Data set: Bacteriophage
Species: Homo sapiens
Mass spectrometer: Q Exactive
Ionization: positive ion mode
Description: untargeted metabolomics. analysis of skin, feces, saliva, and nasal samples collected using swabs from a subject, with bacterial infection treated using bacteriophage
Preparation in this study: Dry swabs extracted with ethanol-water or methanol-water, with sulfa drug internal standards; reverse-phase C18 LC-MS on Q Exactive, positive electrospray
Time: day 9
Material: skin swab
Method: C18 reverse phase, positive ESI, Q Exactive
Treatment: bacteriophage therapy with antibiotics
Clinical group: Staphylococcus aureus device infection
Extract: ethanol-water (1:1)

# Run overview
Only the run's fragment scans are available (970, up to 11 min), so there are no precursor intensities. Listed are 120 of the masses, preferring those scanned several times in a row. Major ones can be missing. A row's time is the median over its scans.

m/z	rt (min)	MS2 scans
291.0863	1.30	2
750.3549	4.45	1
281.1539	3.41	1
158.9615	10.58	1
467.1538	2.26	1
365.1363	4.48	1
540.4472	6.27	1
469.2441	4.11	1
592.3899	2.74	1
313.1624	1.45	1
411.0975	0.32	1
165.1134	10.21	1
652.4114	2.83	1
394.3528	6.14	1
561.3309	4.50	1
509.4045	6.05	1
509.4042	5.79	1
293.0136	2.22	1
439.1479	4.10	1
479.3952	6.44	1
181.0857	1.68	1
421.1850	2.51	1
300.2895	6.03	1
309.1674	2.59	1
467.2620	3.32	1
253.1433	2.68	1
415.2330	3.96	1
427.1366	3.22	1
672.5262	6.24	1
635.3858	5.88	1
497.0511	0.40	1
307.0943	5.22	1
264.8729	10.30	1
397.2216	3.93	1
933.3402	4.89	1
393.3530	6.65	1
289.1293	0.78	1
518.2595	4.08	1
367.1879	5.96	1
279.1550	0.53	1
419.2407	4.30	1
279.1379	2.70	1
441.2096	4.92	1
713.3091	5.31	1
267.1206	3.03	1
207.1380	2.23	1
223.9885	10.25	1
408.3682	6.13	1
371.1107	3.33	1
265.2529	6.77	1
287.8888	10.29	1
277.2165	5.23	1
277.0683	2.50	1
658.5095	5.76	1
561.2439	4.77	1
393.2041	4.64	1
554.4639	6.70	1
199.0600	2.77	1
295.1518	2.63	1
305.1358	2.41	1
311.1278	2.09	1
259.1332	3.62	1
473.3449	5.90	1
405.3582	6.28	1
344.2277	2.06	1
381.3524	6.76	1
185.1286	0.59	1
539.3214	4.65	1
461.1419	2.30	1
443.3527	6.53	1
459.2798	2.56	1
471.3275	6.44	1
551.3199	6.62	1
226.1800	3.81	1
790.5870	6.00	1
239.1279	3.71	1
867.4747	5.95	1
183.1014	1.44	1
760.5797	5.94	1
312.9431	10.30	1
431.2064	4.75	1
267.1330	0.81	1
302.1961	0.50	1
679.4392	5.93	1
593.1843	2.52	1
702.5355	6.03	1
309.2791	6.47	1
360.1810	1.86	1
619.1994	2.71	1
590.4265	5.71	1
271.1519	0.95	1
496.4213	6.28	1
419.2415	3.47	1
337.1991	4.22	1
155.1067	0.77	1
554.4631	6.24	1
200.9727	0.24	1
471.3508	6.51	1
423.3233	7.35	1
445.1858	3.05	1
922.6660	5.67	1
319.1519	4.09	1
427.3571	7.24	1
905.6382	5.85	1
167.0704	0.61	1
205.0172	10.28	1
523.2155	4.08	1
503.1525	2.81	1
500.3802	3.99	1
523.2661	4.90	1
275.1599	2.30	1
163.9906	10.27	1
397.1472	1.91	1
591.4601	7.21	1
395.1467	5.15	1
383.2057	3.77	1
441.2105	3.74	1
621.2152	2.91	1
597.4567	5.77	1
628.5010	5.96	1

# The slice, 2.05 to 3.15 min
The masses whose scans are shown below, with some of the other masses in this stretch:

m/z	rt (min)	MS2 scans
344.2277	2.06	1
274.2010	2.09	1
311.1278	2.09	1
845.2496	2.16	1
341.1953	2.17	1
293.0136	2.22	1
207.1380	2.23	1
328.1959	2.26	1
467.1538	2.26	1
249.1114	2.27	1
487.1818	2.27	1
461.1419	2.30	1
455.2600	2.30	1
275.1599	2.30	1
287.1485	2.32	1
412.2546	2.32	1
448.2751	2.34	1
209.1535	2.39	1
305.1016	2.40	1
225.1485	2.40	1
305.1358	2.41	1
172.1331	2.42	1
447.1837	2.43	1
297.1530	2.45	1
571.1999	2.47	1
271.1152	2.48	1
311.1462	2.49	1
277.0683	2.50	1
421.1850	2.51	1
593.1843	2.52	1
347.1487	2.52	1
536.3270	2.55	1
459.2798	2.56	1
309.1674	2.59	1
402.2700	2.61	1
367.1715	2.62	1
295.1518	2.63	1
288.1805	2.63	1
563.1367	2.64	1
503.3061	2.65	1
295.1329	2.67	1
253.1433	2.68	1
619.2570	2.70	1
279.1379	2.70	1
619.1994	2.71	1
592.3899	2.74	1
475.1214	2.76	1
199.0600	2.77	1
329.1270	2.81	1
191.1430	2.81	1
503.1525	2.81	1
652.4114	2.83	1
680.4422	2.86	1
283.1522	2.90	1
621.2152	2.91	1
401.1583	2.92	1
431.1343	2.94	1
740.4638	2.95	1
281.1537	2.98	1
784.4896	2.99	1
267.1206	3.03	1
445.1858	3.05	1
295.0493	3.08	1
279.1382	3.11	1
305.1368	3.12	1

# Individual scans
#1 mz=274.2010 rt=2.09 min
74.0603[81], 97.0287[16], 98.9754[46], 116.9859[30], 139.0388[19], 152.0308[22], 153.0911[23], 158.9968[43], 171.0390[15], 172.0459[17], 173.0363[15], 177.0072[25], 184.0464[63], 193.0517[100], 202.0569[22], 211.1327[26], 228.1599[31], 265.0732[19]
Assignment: Precursor loses C2H6O to 228.1599. Small ions: 74.0603 C3H8NO+.

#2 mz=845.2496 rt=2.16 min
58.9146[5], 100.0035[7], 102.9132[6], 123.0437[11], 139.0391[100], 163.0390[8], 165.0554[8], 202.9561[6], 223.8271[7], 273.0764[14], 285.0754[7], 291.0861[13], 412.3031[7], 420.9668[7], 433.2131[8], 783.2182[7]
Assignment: Tentative composition C40H45O20+.
Chance of each structure for C40H44O20 [M+H]+: COc1ccc(-c2cc(=O)c3c(O)cc(OC4OC(COC5OC(C)C(OC(C)=O)C(OC(C)=O)C5OC(C)=O)C(OC(C)=O)C(OC(C)=O)C4OC(C)=O)cc3o2)cc1: 0.20 | other: 0.80
Assigned peaks: 291.0861 C15H15O6+ | 285.0754 C16H13O5+ | 273.0764 C15H13O5+ | 165.0554 C9H9O3+ | 163.0390 C9H7O3+ | 139.0391 C7H7O3+ | 123.0437 C7H7O2+

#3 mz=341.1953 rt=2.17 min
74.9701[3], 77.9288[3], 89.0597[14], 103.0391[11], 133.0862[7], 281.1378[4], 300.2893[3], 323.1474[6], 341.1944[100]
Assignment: Small ions: 133.0862 C6H13O3+, 103.0391 C4H7O3+, 89.0597 C4H9O2+. Often a marker: 133.0862 (polyethylene glycol unit), 89.0597 (polyethylene glycol unit); isomers are possible. Formula candidates: C18H29O6+ 0.43.

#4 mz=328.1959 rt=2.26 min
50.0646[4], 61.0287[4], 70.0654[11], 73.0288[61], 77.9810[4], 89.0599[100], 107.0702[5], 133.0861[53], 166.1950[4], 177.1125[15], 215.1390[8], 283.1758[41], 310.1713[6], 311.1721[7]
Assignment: Likely O=COCCOCCOCCOCCOCCOCCO (C13H26O8, [M+NH4]+). Likely class: Carboxylic acids and derivatives.
Chance of each structure for C13H26O8 [M+NH4]+: O=COCCOCCOCCOCCOCCOCCO: 0.74 | other: 0.26
Assigned peaks: 283.1758 C12H27O7+ loss of CH3NO | 177.1125 C8H17O4+ (*CCOCCOCCOCCO) | 133.0861 C6H13O3+ (*CCOCCOCCO) | 107.0702 C4H11O3+ | 89.0599 C4H9O2+ (*CCOCCO) | 73.0288 C3H5O2+

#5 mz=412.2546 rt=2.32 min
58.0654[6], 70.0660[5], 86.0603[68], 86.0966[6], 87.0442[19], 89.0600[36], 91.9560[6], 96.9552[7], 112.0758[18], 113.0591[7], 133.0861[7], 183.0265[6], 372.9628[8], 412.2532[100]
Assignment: Tentative composition C18H38NO9+. This ion alone may not settle the call.
Assigned peaks: 412.2532 C18H38NO9+ (precursor) | 133.0861 C6H13O3+ | 113.0591 C6H9O2+ | 112.0758 C6H10NO+ | 89.0600 C4H9O2+ | 87.0442 C4H7O2+ | 86.0966 C5H12N+ | 86.0603 C4H8NO+ | 70.0660 C4H8N+ | 58.0654 C3H8N+

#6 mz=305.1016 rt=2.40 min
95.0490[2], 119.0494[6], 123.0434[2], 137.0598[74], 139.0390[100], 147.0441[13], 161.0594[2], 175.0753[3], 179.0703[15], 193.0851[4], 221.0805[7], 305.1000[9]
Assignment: [M+H]+ of C16H16O6; best candidate, uncertain: Symplocosidin, COc1cc(C2Oc3cc(O)cc(O)c3CC2O)ccc1O. Likely class: Flavonoids.
Chance of each structure for C16H16O6 [M+H]+: Symplocosidin, COc1cc(C2Oc3cc(O)cc(O)c3CC2O)ccc1O: 0.58 | 4'-O-Methylcatechin, COc1ccc(C2Oc3cc(O)cc(O)c3CC2O)cc1O: 0.10 | other: 0.32
Assigned peaks: 305.1000 C16H17O6+ (precursor) | 221.0805 C12H13O4+ loss of C4H4O2 | 179.0703 C10H11O3+ loss of C6H6O3 | 147.0441 C9H7O2+ loss of C7H10O4 | 139.0390 C7H7O3+ loss of C9H10O3 | 137.0598 C8H9O2+ loss of C8H8O4 | 119.0494 C8H7O+ loss of C8H10O5

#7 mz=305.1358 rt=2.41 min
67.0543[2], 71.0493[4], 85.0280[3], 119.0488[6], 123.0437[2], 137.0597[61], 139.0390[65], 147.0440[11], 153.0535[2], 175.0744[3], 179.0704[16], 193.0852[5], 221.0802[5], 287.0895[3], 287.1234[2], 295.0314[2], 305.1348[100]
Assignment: C15H22NaO5+; most likely C15H22O5 as [M+Na]+. No structure assigned.
Assigned peaks: 305.1348 C15H22NaO5+ (precursor) | 221.0802 C12H13O4+ | 193.0852 C11H13O3+ loss of C4H9NaO2 | 179.0704 C10H11O3+ loss of C5H11NaO2 | 147.0440 C9H7O2+ | 139.0390 C7H7O3+ loss of C8H15NaO2 | 137.0597 C8H9O2+ loss of C7H13NaO3 | 119.0488 C8H7O+ loss of C7H15NaO4 | 85.0280 C4H5O2+ | 71.0493 C4H7O+

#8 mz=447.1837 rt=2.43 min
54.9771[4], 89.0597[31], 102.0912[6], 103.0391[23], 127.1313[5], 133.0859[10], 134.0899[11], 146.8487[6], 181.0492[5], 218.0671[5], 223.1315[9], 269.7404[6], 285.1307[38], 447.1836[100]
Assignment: C18H32NaO11+; most likely C18H32O11 as [M+Na]+. No structure assigned.
Assigned peaks: 447.1836 C18H32NaO11+ (precursor) | 285.1307 C12H22NaO6+ loss of C6H10O5 | 223.1315 C11H20NaO3+ | 181.0492 C9H9O4+ | 133.0859 C6H13O3+ | 103.0391 C4H7O3+ | 89.0597 C4H9O2+

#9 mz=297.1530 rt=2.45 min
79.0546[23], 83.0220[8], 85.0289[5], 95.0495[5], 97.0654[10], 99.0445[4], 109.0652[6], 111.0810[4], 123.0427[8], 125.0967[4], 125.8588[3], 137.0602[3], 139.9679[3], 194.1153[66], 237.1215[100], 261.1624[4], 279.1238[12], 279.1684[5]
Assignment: Small ions: 109.0652 C7H9O+, 97.0654 C6H9O+, 79.0546 C6H7+.

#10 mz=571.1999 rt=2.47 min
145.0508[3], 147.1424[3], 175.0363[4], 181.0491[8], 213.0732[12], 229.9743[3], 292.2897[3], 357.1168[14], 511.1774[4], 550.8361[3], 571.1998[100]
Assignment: C24H36NaO14+; most likely C24H36O14 as [M+Na]+. No structure assigned.
Assigned peaks: 571.1998 C24H36NaO14+ (precursor) | 511.1774 C22H32NaO12+ loss of C2H4O2 | 357.1168 C14H22NaO9+ | 213.0732 C8H14NaO5+ | 181.0491 C9H9O4+ | 175.0363 C8H8NaO3+

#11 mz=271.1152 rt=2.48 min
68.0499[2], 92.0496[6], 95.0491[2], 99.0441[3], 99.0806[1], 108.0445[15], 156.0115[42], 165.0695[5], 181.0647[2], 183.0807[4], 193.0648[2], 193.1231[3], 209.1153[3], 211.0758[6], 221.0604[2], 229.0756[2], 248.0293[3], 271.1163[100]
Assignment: Tentative composition C11H20NaO6+. This spectrum alone may not be enough to confirm it.

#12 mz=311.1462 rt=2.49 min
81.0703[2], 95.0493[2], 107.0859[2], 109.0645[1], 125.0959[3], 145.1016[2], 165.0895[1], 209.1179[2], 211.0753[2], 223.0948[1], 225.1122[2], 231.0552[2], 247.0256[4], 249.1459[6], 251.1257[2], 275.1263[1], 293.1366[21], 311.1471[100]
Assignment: C14H24NaO6+; most likely C14H24O6 as [M+Na]+. No structure assigned.
Assigned peaks: 311.1471 C14H24NaO6+ (precursor) | 293.1366 C14H22NaO5+ loss of H2O | 251.1257 C12H20NaO4+ loss of C2H4O2 | 249.1459 C13H22NaO3+ loss of CH2O3 | 225.1122 C12H17O4+ | 223.0948 C10H16NaO4+ loss of C4H8O2 | 209.1179 C12H17O3+ | 165.0895 C8H14NaO2+ loss of C6H10O4 | 145.1016 C11H13+ | 125.0959 C8H13O+ loss of C6H11NaO5 | 109.0645 C7H9O+ | 107.0859 C8H11+ | 95.0493 C6H7O+ | 81.0703 C6H9+

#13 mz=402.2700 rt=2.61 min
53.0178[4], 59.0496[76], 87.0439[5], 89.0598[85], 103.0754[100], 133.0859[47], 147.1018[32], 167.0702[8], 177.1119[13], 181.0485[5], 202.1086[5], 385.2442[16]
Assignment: [M+NH4]+ of C17H36O9; best candidate, uncertain: COCCOCCOCCOCCOCCOCCOCCOCCO. Likely class: Organooxygen compounds.
Chance of each structure for C17H36O9 [M+NH4]+: COCCOCCOCCOCCOCCOCCOCCOCCO: 0.70 | other: 0.30
Assigned peaks: 385.2442 C17H37O9+ loss of NH3 | 177.1119 C8H17O4+ | 167.0702 C9H11O3+ | 147.1018 C7H15O3+ | 133.0859 C6H13O3+ | 103.0754 C5H11O2+ | 89.0598 C4H9O2+ | 87.0439 C4H7O2+ | 59.0496 C3H7O+

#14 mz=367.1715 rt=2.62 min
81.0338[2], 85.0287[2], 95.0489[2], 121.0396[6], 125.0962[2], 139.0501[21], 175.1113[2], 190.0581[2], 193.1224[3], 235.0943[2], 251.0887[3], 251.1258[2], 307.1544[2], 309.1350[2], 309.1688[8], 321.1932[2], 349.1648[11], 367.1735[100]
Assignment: Tentative composition C17H28NaO7+. This scan alone may not settle the call.

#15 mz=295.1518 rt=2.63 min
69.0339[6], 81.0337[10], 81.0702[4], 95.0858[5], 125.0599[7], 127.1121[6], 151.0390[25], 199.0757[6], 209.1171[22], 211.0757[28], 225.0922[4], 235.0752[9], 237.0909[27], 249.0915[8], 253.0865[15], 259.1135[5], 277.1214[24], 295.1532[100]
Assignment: The ion is C14H24NaO5+. This ion alone may not settle the call.

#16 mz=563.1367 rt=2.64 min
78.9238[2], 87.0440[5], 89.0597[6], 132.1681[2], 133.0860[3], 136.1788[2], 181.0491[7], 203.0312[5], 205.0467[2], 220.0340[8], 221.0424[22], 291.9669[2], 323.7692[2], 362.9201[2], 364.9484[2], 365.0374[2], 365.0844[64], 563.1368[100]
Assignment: [M+Na]+ of C24H28O14; a weak lead is COc1cc(C(=O)OCC2OC(Oc3c(OC)cc(C(=O)O)cc3OC)C(O)C(O)C2O)cc(OC)c1O or something close to it. Likely class: Tannins.
Assigned peaks: 563.1368 C24H28NaO14+ (precursor) | 365.0844 C15H18NaO9+ loss of C9H10O5 | 221.0424 C9H10NaO5+ | 220.0340 C9H9NaO5+• | 203.0312 C9H8NaO4+ | 181.0491 C9H9O4+ | 133.0860 C6H13O3+ | 89.0597 C4H9O2+ | 87.0440 C4H7O2+

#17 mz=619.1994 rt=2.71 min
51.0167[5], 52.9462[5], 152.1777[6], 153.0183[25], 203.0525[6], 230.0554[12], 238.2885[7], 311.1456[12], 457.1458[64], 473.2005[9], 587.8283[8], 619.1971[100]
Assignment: Tentative composition C28H36NaO14+.
Assigned peaks: 619.1971 C28H36NaO14+ (precursor) | 457.1458 C22H26NaO9+ loss of C6H10O5 | 311.1456 C14H24NaO6+ | 230.0554 C11H11NaO4+• | 203.0525 C6H12NaO6+ | 153.0183 C7H5O4+

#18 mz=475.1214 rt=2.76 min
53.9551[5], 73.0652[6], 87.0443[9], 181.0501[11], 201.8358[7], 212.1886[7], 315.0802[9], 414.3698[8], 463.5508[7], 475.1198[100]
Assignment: Tentative composition C21H24NaO11+. This scan alone may not settle the call.

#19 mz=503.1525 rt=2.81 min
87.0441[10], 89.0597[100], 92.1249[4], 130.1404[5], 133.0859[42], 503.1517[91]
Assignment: Tentative composition C23H28NaO11+. This ion alone may not settle the call.
Assigned peaks: 503.1517 C23H28NaO11+ (precursor) | 133.0859 C6H13O3+ | 89.0597 C4H9O2+ | 87.0441 C4H7O2+

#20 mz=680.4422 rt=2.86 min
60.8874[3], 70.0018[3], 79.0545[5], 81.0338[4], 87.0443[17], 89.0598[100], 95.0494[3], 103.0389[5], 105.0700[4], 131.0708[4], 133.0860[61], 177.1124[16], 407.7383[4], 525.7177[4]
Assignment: C30H66NO15+; most likely C30H62O15 as [M+NH4]+. No structure assigned. Likely class: Organooxygen compounds.
Chance of each structure for C30H62O15 [M+NH4]+: CCOCCOCCOCCOCCOCCOCCOCCOCCOCCOCCOCCOCCOCCOCCO: 0.43 | OCCOCCOCCOCCOCCOCCOCCCCOCCOCCOCCOCCOCCOCCOCCO: 0.17 | other: 0.40
Assigned peaks: 177.1124 C8H17O4+ | 133.0860 C6H13O3+ | 103.0389 C4H7O3+ | 89.0598 C4H9O2+ | 87.0443 C4H7O2+ | 81.0338 C5H5O+ | 79.0545 C6H7+

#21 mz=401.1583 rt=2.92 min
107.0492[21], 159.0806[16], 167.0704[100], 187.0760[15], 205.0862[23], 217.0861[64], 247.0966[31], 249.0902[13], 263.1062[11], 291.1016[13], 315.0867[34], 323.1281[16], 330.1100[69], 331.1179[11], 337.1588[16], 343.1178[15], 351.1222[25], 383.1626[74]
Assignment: Likely syringaresinol, COc1cc(C2OCC3C(c4cc(OC)c(O)c(OC)c4)OCC23)cc(OC)c1O (C22H26O8, [M+H-H2O]+).
Chance of each structure for C22H26O8 [M+H-H2O]+: syringaresinol, COc1cc(C2OCC3C(c4cc(OC)c(O)c(OC)c4)OCC23)cc(OC)c1O: 0.85 | other: 0.15
Assigned peaks: 351.1222 C21H19O5+ | 343.1178 C19H19O6+ loss of C3H6O | 331.1179 C18H19O6+ loss of C4H6O | 330.1100 C18H18O6+• | 323.1281 C20H19O4+ loss of C2H6O3 | 315.0867 C17H15O6+ loss of C5H10O | 291.1016 C19H15O3+ | 263.1062 C18H15O2+ loss of C4H10O5 | 249.0902 C17H13O2+ loss of C5H12O5 | 247.0966 C14H15O4+ loss of C8H10O3 | 217.0861 C13H13O3+ loss of C9H12O4 | 205.0862 C12H13O3+ loss of C10H12O4 | 187.0760 C12H11O2+ | 167.0704 C9H11O3+ | 159.0806 C11H11O+ | 107.0492 C7H7O+

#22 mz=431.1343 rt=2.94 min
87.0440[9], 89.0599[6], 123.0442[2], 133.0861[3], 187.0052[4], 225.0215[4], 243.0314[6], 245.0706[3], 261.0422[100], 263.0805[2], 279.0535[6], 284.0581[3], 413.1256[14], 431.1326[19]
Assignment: Small ions: 89.0599 C4H9O2+, 87.0440 C4H7O2+. Formula candidates: C23H19N4O5+ 0.13.

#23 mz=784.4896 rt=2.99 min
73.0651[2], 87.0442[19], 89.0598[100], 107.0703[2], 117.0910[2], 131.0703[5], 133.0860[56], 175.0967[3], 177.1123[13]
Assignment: Likely HO-PEG17-OH, OCCOCCOCCOCCOCCOCCOCCOCCOCCOCCOCCOCCOCCOCCOCCOCCOCCO (C34H70O18, [M+NH4]+). Likely class: Organooxygen compounds.
Chance of each structure for C34H70O18 [M+NH4]+: HO-PEG17-OH, OCCOCCOCCOCCOCCOCCOCCOCCOCCOCCOCCOCCOCCOCCOCCOCCOCCO: 0.87 | other: 0.13
Assigned peaks: 177.1123 C8H17O4+ (*CCOCCOCCOCCO) | 133.0860 C6H13O3+ (*CCOCCOCCO) | 131.0703 C6H11O3+ | 89.0598 C4H9O2+ (*CCOCCO) | 87.0442 C4H7O2+

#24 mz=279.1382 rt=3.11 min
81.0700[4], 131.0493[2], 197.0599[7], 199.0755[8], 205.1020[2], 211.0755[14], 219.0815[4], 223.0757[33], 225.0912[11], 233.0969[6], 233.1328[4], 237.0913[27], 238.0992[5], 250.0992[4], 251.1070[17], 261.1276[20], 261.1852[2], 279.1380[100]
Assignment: The ion is C19H19O2+.
Assigned peaks: 279.1380 C19H19O2+ (precursor) | 261.1276 C19H17O+ loss of H2O | 251.1070 C17H15O2+ loss of C2H4 | 250.0992 C17H14O2+• | 238.0992 C16H14O2+• | 237.0913 C16H13O2+ loss of C3H6 | 233.1328 C18H17+ loss of CH2O2 | 233.0969 C17H13O+ loss of C2H6O | 225.0912 C15H13O2+ loss of C4H6 | 223.0757 C15H11O2+ loss of C4H8 | 219.0815 C16H11O+ loss of C3H8O | 211.0755 C14H11O2+ loss of C5H8 | 205.1020 C16H13+ loss of C3H6O2 | 199.0755 C13H11O2+ loss of C6H8 | 197.0599 C13H9O2+ loss of C6H10 | 131.0493 C9H7O+ loss of C10H12O | 81.0700 C6H9+ loss of C13H10O2

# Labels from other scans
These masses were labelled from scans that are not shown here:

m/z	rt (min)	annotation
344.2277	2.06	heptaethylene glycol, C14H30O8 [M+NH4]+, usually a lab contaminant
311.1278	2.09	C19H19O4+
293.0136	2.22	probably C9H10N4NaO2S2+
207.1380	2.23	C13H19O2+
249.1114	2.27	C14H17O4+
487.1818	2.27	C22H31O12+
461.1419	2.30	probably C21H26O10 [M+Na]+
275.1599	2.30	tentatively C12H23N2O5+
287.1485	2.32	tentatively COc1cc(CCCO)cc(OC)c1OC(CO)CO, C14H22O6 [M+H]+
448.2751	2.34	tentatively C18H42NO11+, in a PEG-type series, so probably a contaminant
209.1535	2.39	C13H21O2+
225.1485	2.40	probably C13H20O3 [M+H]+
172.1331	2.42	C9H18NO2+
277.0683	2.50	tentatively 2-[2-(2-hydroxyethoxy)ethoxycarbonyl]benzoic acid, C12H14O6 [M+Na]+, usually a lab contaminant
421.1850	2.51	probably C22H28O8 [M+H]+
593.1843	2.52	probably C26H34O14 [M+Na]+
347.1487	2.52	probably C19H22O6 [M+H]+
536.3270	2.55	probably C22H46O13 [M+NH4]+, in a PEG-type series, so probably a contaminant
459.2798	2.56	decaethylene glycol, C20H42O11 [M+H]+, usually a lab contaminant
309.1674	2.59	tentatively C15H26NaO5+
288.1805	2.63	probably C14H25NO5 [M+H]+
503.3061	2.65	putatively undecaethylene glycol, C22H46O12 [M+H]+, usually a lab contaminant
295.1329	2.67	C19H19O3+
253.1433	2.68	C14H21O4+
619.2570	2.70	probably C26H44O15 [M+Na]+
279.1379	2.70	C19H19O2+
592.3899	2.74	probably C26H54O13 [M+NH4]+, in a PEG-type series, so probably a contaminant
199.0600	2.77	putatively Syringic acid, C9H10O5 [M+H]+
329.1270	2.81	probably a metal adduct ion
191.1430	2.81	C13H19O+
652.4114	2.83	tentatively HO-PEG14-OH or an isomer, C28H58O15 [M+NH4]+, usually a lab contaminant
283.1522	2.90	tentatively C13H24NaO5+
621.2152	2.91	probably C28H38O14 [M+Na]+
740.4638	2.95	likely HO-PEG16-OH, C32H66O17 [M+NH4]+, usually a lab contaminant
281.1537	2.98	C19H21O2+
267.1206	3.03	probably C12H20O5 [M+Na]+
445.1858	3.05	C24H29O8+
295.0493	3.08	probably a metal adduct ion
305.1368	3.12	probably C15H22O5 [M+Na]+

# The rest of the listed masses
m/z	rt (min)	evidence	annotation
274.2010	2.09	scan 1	not assigned
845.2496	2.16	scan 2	tentatively C40H45O20+
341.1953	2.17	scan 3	not assigned
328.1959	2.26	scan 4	likely O=COCCOCCOCCOCCOCCOCCO, C13H26O8 [M+NH4]+, usually a lab contaminant
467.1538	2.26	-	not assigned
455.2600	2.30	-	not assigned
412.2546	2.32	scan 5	tentatively C18H38NO9+
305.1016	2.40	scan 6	tentatively Symplocosidin, C16H16O6 [M+H]+
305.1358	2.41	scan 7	probably C15H22O5 [M+Na]+
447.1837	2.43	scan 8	probably C18H32O11 [M+Na]+
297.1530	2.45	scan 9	not assigned
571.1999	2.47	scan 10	probably C24H36O14 [M+Na]+
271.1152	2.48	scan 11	tentatively C11H20NaO6+
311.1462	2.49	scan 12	probably C14H24O6 [M+Na]+
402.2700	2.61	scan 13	tentatively COCCOCCOCCOCCOCCOCCOCCOCCO, C17H36O9 [M+NH4]+, usually a lab contaminant
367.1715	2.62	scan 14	tentatively C17H28NaO7+
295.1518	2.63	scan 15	probably C14H24NaO5+
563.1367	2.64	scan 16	tentatively COc1cc(C(=O)OCC2OC(Oc3c(OC)cc(C(=O)O)cc3OC)C(O)C(O)C2O)cc(OC)c1O or an isomer, C24H28O14 [M+Na]+
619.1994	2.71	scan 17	tentatively C28H36NaO14+
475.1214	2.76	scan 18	tentatively C21H24NaO11+
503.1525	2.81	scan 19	tentatively C23H28NaO11+
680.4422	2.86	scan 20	probably C30H62O15 [M+NH4]+, in a PEG-type series, so probably a contaminant
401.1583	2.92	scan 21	likely syringaresinol, C22H26O8 [M+H-H2O]+
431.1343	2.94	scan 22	not assigned
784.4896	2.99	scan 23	likely HO-PEG17-OH, C34H70O18 [M+NH4]+, usually a lab contaminant
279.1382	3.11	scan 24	C19H19O2+